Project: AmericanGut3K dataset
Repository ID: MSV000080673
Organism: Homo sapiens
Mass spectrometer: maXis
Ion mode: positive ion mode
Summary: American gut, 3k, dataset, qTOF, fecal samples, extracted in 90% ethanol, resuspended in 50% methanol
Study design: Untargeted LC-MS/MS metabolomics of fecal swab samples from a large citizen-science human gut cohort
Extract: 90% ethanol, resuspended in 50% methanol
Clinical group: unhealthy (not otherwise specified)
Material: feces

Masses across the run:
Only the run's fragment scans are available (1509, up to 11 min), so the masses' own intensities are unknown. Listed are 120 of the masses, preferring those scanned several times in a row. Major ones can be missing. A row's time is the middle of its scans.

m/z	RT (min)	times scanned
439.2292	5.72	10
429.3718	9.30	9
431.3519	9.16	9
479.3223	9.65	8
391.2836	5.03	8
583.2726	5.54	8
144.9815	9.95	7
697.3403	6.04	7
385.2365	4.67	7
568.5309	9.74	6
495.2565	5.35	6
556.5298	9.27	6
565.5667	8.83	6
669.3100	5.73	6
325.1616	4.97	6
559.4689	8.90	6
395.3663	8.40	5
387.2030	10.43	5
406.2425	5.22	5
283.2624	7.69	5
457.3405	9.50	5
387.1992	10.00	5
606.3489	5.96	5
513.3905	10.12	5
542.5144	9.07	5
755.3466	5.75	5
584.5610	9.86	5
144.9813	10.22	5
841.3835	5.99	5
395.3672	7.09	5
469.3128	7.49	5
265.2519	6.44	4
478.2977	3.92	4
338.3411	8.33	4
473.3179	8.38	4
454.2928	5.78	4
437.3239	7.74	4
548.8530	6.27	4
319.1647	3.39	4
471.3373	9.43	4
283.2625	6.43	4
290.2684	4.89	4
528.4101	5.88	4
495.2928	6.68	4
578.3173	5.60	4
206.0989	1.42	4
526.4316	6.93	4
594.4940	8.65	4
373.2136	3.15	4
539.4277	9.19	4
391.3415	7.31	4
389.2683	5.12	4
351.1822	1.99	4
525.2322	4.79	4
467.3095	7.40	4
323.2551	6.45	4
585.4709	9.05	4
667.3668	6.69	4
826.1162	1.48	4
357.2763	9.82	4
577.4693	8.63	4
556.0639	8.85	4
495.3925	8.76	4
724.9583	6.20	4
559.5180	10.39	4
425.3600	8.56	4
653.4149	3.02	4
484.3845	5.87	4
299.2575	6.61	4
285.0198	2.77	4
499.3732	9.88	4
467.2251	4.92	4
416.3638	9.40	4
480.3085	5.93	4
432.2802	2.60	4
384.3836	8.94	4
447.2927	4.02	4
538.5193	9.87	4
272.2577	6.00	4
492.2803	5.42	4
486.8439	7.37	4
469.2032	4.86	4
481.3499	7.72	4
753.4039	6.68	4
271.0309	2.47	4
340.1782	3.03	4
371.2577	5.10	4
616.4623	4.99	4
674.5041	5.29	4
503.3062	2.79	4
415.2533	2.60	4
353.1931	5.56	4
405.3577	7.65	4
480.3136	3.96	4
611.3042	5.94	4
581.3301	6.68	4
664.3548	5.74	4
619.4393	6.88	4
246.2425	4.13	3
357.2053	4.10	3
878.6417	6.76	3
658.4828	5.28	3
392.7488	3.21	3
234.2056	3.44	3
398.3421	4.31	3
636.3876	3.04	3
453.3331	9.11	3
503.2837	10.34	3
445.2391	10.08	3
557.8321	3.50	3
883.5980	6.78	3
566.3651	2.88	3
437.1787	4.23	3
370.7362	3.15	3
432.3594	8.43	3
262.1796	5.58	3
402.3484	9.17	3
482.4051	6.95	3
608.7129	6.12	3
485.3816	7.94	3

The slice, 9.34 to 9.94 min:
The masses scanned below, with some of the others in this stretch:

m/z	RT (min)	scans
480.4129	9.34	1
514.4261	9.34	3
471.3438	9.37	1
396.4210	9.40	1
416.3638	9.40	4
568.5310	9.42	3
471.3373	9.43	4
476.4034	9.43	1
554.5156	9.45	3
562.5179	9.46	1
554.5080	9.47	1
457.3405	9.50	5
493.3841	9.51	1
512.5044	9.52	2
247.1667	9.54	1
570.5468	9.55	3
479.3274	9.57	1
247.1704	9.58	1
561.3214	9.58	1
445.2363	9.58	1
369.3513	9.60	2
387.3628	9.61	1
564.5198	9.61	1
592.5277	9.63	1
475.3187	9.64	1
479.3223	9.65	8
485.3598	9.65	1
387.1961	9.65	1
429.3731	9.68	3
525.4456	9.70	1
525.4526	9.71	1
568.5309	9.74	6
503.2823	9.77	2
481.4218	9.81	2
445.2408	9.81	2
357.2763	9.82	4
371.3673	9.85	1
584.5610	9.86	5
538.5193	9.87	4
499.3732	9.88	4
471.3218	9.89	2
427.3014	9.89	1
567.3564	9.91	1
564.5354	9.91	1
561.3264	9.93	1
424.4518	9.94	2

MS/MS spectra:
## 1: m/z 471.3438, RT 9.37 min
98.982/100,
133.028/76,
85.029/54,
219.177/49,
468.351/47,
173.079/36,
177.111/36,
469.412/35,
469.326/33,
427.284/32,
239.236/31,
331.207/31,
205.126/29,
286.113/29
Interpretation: Tentative composition C30H47O4+. This scan alone may not settle the call.

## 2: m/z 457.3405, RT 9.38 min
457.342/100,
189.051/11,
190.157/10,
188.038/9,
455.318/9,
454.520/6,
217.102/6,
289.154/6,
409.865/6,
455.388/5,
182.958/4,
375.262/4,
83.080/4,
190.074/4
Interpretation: Tentative composition C28H45N2O3+. This scan alone may not settle the call.

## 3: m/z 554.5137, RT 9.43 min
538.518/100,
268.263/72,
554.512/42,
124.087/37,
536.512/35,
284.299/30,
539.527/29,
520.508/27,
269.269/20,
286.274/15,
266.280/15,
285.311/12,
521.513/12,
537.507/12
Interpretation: The ion is C34H68NO4+.

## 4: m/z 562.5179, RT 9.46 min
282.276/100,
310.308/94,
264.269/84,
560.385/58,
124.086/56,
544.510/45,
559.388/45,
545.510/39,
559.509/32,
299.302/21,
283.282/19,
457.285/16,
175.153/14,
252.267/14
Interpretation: The fragments point to ceramide: Cer 18:1;O2/18:2, C36H67NO3, [M+H]+.

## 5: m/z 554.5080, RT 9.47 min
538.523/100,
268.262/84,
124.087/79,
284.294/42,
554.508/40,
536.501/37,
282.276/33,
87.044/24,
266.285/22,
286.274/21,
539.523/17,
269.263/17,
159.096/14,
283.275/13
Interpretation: Low-mass fragments fit 87.044 C4H7O2+.

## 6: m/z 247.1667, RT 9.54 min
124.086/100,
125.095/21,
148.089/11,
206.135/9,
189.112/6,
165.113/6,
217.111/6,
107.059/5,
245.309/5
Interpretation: Tentative composition C12H19N6+. This scan alone may not settle the call.

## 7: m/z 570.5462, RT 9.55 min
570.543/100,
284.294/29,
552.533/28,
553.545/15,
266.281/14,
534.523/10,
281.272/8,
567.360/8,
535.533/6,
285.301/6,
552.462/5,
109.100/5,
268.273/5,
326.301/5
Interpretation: Tentative composition C35H72NO4+. This scan alone may not settle the call.

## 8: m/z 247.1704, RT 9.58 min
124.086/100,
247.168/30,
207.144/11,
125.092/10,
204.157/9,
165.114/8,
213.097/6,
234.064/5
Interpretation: Tentative composition C16H23O2+. This scan alone may not settle the call. Some main peaks are unassigned, so the spectrum may be mixed.

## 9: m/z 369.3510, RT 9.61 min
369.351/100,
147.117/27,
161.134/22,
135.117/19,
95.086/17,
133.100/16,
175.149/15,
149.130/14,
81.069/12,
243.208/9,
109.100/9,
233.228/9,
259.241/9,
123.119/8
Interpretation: The ion is C27H45+.

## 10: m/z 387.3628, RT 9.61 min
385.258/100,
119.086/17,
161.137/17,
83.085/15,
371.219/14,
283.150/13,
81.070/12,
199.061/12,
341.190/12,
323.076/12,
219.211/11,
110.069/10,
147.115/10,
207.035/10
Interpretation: Tentative composition C27H47O+. This scan alone may not settle the call.

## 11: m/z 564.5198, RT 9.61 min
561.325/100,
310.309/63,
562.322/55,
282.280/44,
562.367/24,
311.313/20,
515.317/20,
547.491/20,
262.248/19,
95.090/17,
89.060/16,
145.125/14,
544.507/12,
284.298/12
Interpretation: Losses from the precursor: NH3 to 547.491. Low-mass fragments fit 89.060 C4H9O2+. Commonly read as 89.060 (polyethylene glycol unit), though other structures fit.

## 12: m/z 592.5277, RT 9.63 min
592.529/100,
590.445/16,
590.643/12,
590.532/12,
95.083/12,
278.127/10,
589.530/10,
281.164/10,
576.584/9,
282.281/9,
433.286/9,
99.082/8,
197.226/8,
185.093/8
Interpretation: Tentative composition C37H70NO4+. This scan alone may not settle the call.

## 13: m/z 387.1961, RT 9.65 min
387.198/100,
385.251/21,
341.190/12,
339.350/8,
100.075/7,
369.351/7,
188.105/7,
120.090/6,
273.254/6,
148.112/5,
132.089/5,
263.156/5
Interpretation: Losses from the precursor: CH2O2 to 341.190. Low-mass fragments fit 148.112 C10H14N+.

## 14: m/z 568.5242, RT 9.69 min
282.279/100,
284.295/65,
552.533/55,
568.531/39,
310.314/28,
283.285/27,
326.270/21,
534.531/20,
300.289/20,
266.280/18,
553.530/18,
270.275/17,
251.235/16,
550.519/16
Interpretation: Losses from the precursor: H2S to 534.531.

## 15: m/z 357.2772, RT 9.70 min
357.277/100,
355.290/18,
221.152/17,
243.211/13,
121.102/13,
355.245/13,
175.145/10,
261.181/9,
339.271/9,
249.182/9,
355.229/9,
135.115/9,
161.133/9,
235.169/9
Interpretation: The ion is C24H37O2+. This scan alone may not settle the call.

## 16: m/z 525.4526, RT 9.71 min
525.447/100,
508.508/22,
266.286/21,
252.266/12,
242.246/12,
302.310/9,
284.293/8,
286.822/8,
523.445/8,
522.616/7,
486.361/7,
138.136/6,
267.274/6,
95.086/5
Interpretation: No confident match or formula.

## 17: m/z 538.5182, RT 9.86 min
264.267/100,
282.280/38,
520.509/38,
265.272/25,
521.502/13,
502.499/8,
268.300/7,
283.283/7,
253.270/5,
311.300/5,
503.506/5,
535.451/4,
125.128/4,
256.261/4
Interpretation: ceramide; Cer 18:1;O2/16:0; C34H67NO3; [M+H]+.

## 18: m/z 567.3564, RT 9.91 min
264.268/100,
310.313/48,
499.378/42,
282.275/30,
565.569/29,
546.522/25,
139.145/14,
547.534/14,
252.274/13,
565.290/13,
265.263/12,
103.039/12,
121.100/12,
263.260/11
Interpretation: Low-mass fragments fit 121.100 C9H13+, 103.039 C4H7O3+.

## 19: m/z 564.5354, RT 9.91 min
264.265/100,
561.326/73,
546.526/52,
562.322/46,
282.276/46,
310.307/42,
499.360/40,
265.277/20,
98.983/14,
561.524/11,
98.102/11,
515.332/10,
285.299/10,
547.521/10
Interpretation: [M+H]+ of Cer 18:1;O2/18:1, C36H69NO3 (rule-based lipid annotation).

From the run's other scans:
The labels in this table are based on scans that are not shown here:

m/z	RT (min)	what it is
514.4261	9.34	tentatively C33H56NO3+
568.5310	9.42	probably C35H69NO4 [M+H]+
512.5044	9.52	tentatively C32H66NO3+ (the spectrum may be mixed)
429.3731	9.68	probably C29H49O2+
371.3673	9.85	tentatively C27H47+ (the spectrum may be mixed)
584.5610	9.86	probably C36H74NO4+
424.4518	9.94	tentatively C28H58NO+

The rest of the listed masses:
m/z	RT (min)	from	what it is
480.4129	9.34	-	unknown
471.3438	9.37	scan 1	tentatively C30H47O4+
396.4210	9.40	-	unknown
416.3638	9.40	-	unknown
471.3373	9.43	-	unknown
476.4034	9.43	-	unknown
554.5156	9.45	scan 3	probably C34H68NO4+
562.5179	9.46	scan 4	Cer 18:1;O2/18:2, C36H67NO3 [M+H]+
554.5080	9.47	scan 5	unknown
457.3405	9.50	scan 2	tentatively C28H45N2O3+
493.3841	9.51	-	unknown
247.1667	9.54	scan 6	tentatively C12H19N6+
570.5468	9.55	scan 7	tentatively C35H72NO4+
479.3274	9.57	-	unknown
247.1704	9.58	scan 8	tentatively C16H23O2+ (the spectrum may be mixed)
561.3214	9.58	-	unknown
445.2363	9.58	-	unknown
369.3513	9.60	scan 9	probably C27H45+
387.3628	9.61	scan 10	tentatively C27H47O+
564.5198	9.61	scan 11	unknown
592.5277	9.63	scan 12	tentatively C37H70NO4+
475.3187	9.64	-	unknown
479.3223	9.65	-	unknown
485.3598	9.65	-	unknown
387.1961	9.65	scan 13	unknown
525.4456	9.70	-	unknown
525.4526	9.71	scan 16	unknown
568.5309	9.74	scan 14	unknown
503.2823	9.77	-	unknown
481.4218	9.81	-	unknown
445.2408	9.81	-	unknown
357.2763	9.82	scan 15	probably C24H37O2+
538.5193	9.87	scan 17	Cer 18:1;O2/16:0, C34H67NO3 [M+H]+
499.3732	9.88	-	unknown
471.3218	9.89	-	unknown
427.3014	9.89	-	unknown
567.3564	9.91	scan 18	unknown
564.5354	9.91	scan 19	Cer 18:1;O2/18:1, C36H69NO3 [M+H]+
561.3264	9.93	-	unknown